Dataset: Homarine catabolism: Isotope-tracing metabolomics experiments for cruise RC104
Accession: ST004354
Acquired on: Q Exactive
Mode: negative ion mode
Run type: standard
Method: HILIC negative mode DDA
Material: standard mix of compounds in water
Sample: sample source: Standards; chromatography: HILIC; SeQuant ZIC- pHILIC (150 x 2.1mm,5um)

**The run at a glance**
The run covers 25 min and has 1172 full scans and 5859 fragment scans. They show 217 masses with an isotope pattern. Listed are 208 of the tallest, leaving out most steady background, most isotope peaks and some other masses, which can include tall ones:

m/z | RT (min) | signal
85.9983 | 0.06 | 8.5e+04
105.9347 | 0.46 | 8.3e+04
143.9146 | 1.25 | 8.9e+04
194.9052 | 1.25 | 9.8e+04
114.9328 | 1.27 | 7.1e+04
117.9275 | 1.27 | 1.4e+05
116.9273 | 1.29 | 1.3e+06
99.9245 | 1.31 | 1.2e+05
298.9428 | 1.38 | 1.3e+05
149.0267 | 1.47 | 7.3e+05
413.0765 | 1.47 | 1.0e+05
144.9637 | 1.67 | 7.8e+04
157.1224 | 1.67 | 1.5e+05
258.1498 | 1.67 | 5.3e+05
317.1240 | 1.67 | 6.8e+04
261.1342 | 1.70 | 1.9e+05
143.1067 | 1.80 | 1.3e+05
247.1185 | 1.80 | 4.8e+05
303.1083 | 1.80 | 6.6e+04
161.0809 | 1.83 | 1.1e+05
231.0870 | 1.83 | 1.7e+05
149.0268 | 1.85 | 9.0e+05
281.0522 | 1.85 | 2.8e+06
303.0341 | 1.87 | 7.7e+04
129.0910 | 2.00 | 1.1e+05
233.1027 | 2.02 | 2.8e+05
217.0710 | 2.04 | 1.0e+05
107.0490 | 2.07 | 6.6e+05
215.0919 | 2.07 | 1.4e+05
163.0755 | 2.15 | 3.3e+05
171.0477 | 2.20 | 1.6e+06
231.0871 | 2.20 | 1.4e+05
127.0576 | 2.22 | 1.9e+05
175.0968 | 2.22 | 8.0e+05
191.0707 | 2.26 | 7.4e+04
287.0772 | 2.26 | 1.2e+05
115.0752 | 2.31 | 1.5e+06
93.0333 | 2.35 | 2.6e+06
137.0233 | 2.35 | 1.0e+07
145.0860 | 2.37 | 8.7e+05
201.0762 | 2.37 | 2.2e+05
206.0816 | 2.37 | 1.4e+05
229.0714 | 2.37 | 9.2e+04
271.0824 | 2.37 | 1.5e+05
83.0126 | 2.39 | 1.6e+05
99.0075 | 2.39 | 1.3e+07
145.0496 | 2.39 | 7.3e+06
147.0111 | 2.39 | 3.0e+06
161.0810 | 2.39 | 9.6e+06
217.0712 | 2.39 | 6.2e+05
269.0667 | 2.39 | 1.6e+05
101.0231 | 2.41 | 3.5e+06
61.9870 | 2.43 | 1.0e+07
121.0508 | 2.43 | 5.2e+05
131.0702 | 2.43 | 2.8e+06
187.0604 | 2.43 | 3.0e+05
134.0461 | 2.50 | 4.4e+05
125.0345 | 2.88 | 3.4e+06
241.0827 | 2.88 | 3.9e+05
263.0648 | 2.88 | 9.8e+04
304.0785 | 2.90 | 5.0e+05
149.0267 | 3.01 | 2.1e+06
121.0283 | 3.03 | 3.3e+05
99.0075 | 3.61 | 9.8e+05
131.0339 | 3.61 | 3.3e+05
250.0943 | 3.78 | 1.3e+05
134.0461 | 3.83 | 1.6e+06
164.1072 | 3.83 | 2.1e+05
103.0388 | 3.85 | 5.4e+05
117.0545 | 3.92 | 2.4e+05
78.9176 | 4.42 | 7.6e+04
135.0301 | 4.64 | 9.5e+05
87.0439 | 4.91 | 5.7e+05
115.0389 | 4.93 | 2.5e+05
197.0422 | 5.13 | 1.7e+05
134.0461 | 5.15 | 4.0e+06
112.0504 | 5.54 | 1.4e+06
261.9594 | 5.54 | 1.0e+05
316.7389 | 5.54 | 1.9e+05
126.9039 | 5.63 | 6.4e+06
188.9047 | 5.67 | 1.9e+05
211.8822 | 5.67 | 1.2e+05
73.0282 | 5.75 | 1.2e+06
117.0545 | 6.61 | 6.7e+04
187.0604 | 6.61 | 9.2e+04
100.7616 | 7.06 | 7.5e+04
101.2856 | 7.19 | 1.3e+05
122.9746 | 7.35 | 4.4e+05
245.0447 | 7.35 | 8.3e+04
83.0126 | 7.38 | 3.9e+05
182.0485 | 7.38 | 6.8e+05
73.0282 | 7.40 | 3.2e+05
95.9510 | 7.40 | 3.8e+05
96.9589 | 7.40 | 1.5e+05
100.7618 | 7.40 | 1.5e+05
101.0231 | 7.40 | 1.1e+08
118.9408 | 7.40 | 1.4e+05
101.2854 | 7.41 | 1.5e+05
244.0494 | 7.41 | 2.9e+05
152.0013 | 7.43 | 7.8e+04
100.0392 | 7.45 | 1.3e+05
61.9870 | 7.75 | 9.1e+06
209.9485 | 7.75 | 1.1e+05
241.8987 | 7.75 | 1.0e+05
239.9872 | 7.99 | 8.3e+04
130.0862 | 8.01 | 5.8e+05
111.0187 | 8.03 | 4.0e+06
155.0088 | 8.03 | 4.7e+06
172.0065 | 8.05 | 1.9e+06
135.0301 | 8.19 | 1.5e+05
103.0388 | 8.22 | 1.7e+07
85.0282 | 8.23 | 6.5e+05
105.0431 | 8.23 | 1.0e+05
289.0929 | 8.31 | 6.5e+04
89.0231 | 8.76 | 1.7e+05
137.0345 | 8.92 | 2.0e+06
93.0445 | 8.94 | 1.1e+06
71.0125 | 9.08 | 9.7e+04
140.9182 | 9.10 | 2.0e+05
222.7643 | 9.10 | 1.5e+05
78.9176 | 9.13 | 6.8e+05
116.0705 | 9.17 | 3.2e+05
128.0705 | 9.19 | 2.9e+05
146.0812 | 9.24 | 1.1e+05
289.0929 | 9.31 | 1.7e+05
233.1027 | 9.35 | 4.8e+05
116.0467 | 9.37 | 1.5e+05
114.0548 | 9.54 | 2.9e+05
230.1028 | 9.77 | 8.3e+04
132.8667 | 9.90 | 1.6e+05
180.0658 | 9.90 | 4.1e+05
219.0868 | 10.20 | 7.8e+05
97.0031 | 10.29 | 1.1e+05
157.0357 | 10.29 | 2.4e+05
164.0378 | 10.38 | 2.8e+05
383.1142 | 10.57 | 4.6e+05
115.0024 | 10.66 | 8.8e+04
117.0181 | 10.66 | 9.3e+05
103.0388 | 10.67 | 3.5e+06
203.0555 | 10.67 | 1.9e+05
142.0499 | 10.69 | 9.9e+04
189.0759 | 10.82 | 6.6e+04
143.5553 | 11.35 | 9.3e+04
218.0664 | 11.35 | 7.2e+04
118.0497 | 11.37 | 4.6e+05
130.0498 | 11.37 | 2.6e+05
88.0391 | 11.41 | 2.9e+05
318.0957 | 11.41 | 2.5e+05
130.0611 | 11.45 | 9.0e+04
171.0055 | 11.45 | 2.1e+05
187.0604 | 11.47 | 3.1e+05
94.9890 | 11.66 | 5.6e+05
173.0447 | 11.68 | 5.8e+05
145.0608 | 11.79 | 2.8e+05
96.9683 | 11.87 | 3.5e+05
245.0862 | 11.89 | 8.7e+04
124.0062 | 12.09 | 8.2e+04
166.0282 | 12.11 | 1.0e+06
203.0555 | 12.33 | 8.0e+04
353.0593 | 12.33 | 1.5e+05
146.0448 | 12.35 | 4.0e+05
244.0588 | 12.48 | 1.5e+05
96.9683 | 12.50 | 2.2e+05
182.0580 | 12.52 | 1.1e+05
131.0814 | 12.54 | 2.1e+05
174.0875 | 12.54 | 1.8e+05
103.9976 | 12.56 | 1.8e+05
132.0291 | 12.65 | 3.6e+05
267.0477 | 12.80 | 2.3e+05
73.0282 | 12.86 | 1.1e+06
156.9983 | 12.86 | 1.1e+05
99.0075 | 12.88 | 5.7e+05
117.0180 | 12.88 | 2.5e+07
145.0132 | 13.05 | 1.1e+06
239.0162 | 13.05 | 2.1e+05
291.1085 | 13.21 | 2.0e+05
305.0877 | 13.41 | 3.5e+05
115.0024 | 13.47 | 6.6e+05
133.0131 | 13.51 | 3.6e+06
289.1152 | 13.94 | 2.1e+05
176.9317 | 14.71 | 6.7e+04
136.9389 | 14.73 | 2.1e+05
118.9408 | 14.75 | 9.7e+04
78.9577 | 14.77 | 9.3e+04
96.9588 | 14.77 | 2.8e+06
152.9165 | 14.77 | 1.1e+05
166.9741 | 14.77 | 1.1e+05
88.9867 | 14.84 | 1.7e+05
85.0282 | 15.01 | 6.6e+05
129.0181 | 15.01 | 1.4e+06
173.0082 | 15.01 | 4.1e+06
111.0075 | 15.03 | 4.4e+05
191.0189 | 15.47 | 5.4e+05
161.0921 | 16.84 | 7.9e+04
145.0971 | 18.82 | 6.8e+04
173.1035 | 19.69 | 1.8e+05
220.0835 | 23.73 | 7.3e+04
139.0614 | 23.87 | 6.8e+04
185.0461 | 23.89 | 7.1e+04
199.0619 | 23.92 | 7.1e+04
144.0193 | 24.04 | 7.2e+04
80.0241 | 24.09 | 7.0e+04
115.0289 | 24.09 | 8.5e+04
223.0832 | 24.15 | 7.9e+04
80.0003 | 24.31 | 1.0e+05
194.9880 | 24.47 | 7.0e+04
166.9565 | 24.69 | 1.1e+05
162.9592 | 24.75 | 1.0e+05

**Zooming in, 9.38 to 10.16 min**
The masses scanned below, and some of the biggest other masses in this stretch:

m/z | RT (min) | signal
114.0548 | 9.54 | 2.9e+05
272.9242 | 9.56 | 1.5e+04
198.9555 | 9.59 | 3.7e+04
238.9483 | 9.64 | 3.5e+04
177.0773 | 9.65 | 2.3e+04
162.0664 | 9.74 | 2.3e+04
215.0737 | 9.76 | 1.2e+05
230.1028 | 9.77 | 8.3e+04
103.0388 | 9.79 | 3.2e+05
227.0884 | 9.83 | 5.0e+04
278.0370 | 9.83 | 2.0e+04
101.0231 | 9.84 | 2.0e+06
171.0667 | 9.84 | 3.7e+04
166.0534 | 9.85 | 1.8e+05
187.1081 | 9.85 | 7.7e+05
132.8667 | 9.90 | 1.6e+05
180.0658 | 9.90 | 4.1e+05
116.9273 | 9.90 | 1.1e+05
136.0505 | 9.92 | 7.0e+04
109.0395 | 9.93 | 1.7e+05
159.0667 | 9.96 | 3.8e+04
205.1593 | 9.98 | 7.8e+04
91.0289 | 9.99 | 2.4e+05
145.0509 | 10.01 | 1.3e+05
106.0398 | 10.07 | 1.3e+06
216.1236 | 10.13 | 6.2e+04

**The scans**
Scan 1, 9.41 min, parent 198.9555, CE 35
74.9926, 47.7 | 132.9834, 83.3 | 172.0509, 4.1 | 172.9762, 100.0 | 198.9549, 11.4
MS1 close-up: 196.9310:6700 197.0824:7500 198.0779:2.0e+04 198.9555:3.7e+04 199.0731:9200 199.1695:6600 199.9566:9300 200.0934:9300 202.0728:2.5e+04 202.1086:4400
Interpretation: Reads as inorganic or metal-containing ion.

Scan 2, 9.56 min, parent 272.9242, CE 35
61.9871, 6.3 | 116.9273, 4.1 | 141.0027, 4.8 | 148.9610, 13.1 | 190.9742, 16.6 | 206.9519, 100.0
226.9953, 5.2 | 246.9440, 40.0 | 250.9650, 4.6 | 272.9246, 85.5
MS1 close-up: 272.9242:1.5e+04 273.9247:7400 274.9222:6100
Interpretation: Reads as inorganic or metal-containing ion.

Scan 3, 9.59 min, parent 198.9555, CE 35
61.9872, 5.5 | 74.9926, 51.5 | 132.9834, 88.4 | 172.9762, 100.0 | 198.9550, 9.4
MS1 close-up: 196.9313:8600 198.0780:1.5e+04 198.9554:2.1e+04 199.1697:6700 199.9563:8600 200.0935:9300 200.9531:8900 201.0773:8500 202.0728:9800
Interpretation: Reads as inorganic or metal-containing ion.

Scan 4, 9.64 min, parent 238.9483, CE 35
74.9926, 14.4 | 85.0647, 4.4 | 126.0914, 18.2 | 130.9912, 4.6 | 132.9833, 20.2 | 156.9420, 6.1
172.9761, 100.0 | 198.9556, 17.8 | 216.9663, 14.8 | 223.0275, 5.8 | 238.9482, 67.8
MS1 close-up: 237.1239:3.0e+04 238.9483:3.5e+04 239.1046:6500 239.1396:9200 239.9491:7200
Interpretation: Reads as inorganic or metal-containing ion.

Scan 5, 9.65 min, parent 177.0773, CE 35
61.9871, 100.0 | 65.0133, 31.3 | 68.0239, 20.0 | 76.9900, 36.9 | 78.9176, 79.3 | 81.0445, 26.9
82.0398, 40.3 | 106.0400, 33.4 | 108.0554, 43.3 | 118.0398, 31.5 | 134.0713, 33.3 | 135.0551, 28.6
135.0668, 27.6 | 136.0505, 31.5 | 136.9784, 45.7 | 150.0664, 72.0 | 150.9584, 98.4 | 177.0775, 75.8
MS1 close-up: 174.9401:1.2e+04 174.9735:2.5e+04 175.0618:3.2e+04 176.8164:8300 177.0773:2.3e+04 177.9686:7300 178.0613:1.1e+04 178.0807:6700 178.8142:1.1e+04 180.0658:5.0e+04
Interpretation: Mass differences fit C2H2O to 135.0668, HNCO to 134.0713. Fragments with one fitting formula: 82.0398 C3H4N3-, 81.0445 C4H5N2-, 68.0239 C2H2N3-. Formula: undetermined. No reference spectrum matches.

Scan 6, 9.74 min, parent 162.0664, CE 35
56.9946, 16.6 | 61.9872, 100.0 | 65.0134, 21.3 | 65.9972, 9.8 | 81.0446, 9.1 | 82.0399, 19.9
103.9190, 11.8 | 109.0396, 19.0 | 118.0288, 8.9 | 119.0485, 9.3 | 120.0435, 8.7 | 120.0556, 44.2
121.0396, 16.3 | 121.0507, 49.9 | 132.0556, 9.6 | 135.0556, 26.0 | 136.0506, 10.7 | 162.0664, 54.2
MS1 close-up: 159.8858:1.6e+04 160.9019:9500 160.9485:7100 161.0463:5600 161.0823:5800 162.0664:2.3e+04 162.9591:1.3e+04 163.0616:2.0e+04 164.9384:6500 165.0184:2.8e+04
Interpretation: Mass differences fit C2H2O to 120.0556. Fragments with one fitting formula: 109.0396 C5H5N2O-, 81.0446 C4H5N2-. Formula: undetermined. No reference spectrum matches.

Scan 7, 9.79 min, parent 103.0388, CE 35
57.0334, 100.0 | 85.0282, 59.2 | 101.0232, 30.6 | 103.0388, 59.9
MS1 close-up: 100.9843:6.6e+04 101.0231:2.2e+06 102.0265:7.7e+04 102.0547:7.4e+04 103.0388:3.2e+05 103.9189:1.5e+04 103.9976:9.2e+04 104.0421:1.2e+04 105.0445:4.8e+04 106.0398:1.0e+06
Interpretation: The ion is C4H7O3-.
Annotated peaks:
  57.0334 = C3H5O- (loss of CH2O2)
  85.0282 = C4H5O2- (loss of H2O)
  103.0388 = C4H7O3- precursor

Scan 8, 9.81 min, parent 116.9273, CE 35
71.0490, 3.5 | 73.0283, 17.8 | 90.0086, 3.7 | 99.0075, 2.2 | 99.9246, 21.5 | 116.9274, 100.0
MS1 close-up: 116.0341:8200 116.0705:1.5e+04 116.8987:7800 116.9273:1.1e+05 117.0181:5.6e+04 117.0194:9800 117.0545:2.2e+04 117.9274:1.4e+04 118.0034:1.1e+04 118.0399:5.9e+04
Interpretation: Formula: undetermined. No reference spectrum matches. The spectrum may be mixed.

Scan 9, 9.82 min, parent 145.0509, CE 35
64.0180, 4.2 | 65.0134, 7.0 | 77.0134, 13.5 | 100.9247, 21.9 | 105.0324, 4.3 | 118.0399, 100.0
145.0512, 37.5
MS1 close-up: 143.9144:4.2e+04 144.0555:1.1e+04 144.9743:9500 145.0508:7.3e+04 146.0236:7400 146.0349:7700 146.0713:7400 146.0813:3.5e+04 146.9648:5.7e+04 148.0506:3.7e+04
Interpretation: Tentative composition C7H5N4-.
Annotated peaks:
  64.0180 = C4H2N- (loss of C3H3N3)
  65.0134 = C3HN2- (loss of C4H4N2)
  77.0134 = C4HN2- (loss of C3H4N2)
  118.0399 = C6H4N3- (loss of HCN)
  145.0512 = C7H5N4- precursor

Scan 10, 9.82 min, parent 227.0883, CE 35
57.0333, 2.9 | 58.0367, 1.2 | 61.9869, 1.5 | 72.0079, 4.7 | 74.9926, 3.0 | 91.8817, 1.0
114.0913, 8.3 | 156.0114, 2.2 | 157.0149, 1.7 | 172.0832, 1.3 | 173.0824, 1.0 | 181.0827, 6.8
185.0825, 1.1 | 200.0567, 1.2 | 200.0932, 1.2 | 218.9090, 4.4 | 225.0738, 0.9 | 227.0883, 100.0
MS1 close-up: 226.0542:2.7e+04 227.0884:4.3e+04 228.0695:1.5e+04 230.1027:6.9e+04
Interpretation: Fragments with one fitting formula: 57.0333 C3H5O-. Formula: undetermined. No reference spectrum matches.

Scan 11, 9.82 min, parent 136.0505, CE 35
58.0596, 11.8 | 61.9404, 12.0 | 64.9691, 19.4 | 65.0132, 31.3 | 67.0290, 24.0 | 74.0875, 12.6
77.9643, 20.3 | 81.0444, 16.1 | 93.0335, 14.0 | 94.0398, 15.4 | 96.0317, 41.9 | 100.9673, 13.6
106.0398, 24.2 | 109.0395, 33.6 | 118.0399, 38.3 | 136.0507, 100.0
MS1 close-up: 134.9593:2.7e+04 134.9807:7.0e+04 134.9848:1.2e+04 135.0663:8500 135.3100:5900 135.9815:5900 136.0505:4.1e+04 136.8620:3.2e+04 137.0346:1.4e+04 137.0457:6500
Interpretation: Tentative composition C6H6N3O-.
Annotated peaks:
  65.0132 = C3HN2- (loss of C3H5NO)
  67.0290 = C3H3N2- (loss of C3H3NO)
  81.0444 = C4H5N2- (loss of C2HNO)
  94.0398 = C4H4N3- (loss of C2H2O)
  96.0317 = C4H4N2O-•
  106.0398 = C5H4N3- (loss of CH2O)
  109.0395 = C5H5N2O- (loss of HCN)
  118.0399 = C6H4N3- (loss of H2O)
  136.0507 = C6H6N3O- precursor

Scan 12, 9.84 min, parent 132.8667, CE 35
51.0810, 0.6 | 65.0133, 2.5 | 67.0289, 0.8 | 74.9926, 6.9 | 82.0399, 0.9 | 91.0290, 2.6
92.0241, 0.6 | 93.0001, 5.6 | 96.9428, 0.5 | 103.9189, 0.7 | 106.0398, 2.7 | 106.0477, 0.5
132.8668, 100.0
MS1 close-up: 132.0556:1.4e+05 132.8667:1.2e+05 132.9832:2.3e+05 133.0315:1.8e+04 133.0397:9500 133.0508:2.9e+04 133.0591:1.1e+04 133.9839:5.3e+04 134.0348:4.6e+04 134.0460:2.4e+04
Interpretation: Formula: undetermined. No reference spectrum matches. The spectrum may be mixed.

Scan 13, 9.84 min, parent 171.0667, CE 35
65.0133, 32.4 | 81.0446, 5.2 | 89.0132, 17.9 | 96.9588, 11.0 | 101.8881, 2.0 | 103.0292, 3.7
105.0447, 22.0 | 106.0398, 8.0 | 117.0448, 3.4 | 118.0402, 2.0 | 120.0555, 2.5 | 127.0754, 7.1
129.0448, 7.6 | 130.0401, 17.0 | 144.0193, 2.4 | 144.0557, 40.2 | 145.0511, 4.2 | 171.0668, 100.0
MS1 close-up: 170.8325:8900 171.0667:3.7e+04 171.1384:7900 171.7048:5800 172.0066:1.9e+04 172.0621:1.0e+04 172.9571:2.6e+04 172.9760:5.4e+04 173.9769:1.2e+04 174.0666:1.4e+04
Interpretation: Tentative composition C9H7N4-. The call may need more than this one scan.
Annotated peaks:
  65.0133 = C3HN2-
  105.0447 = C6H5N2- (loss of C3H2N2)
  106.0398 = C5H4N3- (loss of C4H3N)
  117.0448 = C7H5N2- (loss of C2H2N2)
  118.0402 = C6H4N3- (loss of C3H3N)
  129.0448 = C8H5N2- (loss of CH2N2)
  130.0401 = C7H4N3- (loss of C2H3N)
  144.0557 = C8H6N3- (loss of HCN)
  145.0511 = C7H5N4- (loss of C2H2)
  171.0668 = C9H7N4- precursor

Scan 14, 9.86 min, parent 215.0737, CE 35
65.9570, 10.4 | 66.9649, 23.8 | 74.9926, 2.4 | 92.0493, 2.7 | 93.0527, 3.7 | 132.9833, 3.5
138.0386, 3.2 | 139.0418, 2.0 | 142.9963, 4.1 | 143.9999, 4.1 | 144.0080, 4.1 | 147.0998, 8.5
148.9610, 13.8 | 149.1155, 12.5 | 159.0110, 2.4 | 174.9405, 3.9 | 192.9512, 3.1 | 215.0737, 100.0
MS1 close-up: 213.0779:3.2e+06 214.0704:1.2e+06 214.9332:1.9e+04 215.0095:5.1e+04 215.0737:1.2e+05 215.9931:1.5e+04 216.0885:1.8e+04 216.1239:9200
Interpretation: Formula: undetermined. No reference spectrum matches.

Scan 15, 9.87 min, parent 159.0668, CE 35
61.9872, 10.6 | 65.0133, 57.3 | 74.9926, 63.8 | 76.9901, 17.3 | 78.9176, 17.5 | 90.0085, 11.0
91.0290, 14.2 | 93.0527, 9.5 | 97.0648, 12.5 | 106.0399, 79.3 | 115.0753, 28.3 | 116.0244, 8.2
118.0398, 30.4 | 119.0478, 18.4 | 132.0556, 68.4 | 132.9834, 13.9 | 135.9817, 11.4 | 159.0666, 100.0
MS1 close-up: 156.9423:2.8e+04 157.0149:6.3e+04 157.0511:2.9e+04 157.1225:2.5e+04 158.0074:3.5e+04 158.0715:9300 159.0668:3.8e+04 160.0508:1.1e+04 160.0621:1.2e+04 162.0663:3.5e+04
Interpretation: Tentative composition C8H7N4-. A better scan would help confirm this.
Annotated peaks:
  65.0133 = C3HN2- (loss of C5H6N2)
  90.0085 = C4N3- (loss of C4H7N)
  91.0290 = C5H3N2- (loss of C3H4N2)
  106.0399 = C5H4N3- (loss of C3H3N)
  118.0398 = C6H4N3- (loss of C2H3N)
  119.0478 = C6H5N3-•
  132.0556 = C7H6N3- (loss of HCN)
  159.0666 = C8H7N4- precursor

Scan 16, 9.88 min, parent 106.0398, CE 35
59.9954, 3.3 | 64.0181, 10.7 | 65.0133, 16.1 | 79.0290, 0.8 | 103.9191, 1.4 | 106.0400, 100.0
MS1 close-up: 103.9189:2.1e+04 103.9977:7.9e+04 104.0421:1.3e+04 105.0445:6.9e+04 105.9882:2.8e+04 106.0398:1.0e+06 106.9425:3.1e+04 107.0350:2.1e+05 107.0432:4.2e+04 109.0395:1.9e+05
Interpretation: Fragments with one fitting formula: 79.0290 C4H3N2-, 64.0181 C4H2N-. Formula: undetermined. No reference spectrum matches.

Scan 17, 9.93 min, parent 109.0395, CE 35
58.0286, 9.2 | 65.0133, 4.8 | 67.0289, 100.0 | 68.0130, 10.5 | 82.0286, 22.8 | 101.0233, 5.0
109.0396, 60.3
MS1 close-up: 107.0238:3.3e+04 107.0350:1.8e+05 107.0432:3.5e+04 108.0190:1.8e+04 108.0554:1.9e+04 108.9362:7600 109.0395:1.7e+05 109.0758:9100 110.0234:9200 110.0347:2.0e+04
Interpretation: Mass differences fit HCN to 82.0286, C2H2O to 67.0289. Fragments with one fitting formula: 82.0286 C4H4NO-, 68.0130 C3H2NO-, 67.0289 C3H3N2-. Formula: undetermined. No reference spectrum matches.

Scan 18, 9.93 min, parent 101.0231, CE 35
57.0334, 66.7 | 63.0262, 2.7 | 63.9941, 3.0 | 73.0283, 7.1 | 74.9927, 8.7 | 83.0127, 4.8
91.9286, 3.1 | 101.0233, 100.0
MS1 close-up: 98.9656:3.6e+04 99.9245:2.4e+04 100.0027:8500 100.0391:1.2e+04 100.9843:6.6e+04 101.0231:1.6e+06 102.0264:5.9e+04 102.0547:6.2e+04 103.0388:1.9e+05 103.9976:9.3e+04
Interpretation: The ion is C4H5O3-.
Annotated peaks:
  57.0334 = C3H5O- (loss of CO2)
  73.0283 = C3H5O2- (loss of CO)
  83.0127 = C4H3O2- (loss of H2O)
  101.0233 = C4H5O3- precursor

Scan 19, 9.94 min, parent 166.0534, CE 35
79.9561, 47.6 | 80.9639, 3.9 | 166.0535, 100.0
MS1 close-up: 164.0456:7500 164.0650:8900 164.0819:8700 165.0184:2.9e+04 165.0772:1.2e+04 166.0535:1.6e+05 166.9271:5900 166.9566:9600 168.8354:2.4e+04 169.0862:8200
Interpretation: Reads as inorganic or metal-containing ion. A better scan would help confirm this.

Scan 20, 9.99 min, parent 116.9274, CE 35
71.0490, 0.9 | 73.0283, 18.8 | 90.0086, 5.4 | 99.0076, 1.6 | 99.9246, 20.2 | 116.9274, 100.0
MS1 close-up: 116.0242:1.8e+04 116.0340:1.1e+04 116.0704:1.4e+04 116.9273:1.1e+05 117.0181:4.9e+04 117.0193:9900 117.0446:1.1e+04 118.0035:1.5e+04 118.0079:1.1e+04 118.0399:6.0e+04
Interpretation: Formula: undetermined. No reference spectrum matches.

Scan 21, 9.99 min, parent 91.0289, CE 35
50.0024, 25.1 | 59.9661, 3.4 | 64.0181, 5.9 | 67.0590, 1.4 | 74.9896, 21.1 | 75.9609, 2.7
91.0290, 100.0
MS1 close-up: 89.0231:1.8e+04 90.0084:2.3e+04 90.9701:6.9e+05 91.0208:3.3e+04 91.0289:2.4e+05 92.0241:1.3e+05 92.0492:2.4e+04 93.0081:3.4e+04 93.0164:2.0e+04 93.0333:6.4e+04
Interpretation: Fragments with one fitting formula: 64.0181 C4H2N-. Formula: undetermined. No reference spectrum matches. The spectrum may be mixed.

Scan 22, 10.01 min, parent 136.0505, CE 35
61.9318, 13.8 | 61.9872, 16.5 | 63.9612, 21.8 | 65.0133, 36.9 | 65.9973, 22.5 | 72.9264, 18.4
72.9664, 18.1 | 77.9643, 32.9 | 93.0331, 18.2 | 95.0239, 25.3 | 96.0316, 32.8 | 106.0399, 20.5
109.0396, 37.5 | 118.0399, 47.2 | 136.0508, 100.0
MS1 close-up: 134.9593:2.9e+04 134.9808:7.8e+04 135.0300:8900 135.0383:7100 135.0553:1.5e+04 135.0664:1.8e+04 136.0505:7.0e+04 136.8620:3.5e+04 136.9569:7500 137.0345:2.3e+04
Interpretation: The ion is C6H6N3O-.
Annotated peaks:
  65.0133 = C3HN2- (loss of C3H5NO)
  65.9973 = C3NO- (loss of C3H6N2)
  95.0239 = C4H3N2O- (loss of C2H3N)
  96.0316 = C4H4N2O-•
  106.0399 = C5H4N3- (loss of CH2O)
  109.0396 = C5H5N2O- (loss of HCN)
  118.0399 = C6H4N3- (loss of H2O)
  136.0508 = C6H6N3O- precursor

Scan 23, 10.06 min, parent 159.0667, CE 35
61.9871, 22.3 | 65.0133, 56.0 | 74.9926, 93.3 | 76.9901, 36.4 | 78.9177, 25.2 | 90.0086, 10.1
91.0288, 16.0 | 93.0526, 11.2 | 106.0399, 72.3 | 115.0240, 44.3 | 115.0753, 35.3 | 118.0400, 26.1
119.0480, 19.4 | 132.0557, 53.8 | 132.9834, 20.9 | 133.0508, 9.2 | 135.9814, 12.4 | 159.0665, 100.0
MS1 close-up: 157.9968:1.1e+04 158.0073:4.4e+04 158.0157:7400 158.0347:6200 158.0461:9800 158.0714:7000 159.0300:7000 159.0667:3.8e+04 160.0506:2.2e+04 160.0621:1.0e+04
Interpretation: Tentative composition C8H7N4-. A better scan would help confirm this.

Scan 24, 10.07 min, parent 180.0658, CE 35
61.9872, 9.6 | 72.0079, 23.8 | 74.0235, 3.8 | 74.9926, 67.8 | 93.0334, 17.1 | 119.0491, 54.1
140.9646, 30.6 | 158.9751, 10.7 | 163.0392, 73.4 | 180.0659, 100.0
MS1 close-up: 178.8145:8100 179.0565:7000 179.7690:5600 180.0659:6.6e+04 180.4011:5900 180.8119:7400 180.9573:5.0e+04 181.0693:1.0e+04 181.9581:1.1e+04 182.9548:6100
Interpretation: The ion is C9H10NO3-. Class: Carboxylic acids and derivatives.
Annotated peaks:
  72.0079 = C2H2NO2-
  74.0235 = C2H4NO2-
  93.0334 = C6H5O- (loss of C3H5NO2)
  119.0491 = C8H7O- (loss of CH3NO2)
  163.0392 = C9H7O3- (loss of NH3)
  180.0659 = C9H10NO3- precursor

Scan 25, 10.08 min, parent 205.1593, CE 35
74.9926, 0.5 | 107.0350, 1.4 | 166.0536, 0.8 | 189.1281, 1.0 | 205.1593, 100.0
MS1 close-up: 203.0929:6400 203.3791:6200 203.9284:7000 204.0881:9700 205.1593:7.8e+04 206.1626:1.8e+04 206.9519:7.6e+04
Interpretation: Tentative composition C14H21O-.

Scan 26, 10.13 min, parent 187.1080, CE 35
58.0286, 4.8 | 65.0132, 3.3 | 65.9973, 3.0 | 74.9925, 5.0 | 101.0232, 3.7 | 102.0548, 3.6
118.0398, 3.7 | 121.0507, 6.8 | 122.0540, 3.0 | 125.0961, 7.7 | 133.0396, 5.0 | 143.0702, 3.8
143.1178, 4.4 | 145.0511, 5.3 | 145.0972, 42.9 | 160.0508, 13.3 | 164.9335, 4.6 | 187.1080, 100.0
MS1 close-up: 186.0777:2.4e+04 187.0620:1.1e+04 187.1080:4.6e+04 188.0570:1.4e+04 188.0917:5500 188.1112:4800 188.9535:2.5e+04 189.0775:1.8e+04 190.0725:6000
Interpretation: [M-H]- of C8H16N2O3; best candidate, uncertain: N-alpha-acetyllysine, CC(=O)NC(CCCCN)C(=O)O. Class: Carboxylic acids and derivatives.
Annotated peaks:
  58.0286 = C2H4NO-
  65.0132 = C3HN2-
  65.9973 = C3NO-
  101.0232 = C4H5O3- (loss of C4H10N2)
  102.0548 = C4H8NO2- (loss of C4H7NO)
  143.0702 = C7H11O3- (loss of CH4N2)
  143.1178 = C7H15N2O- (loss of CO2)
  145.0972 = C6H13N2O2- (loss of C2H2O)
  187.1080 = C8H15N2O3- precursor
Structure candidates for C8H16N2O3 [M-H]-, most likely first:
  N-alpha-acetyllysine, CC(=O)NC(CCCCN)C(=O)O, p=0.56
  other, p=0.44

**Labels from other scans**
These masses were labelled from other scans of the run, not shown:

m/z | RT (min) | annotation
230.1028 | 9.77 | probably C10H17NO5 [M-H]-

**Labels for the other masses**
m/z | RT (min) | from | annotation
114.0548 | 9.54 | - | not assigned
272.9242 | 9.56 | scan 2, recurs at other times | probably an inorganic or metal-containing ion (perhaps background, or a peak's tail)
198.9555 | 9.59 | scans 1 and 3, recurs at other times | probably an inorganic or metal-containing ion (perhaps background, or a peak's tail)
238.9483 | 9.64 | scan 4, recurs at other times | probably an inorganic or metal-containing ion (perhaps background, or a peak's tail)
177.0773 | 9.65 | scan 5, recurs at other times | not assigned (perhaps background, or a peak's tail)
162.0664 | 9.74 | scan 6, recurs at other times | not assigned (perhaps background, or a peak's tail)
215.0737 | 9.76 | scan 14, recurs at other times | not assigned (perhaps background, or a peak's tail)
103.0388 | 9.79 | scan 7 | C4H7O3-
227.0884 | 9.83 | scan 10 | not assigned
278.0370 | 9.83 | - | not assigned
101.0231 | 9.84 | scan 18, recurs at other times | C4H5O3- (perhaps background, or a peak's tail)
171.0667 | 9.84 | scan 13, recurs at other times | tentatively C9H7N4- (perhaps background, or a peak's tail)
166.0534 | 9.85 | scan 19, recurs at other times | probably an inorganic or metal-containing ion (perhaps background, or a peak's tail)
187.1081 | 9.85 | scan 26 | tentatively N-alpha-acetyllysine, C8H16N2O3 [M-H]-
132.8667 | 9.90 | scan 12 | not assigned
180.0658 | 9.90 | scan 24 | C9H10NO3-
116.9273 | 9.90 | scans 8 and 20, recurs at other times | not assigned (perhaps background, or a peak's tail)
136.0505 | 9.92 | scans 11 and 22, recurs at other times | tentatively C6H6N3O- (perhaps background, or a peak's tail)
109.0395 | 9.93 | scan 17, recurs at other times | not assigned (perhaps background, or a peak's tail)
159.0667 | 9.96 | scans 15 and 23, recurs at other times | tentatively C8H7N4- (perhaps background, or a peak's tail)
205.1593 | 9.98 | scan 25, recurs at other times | tentatively C14H21O- (perhaps background, or a peak's tail)
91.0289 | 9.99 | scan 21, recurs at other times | not assigned (perhaps background, or a peak's tail)
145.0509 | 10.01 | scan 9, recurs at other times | tentatively C7H5N4- (perhaps background, or a peak's tail)
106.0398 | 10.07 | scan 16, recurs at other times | not assigned (perhaps background, or a peak's tail)
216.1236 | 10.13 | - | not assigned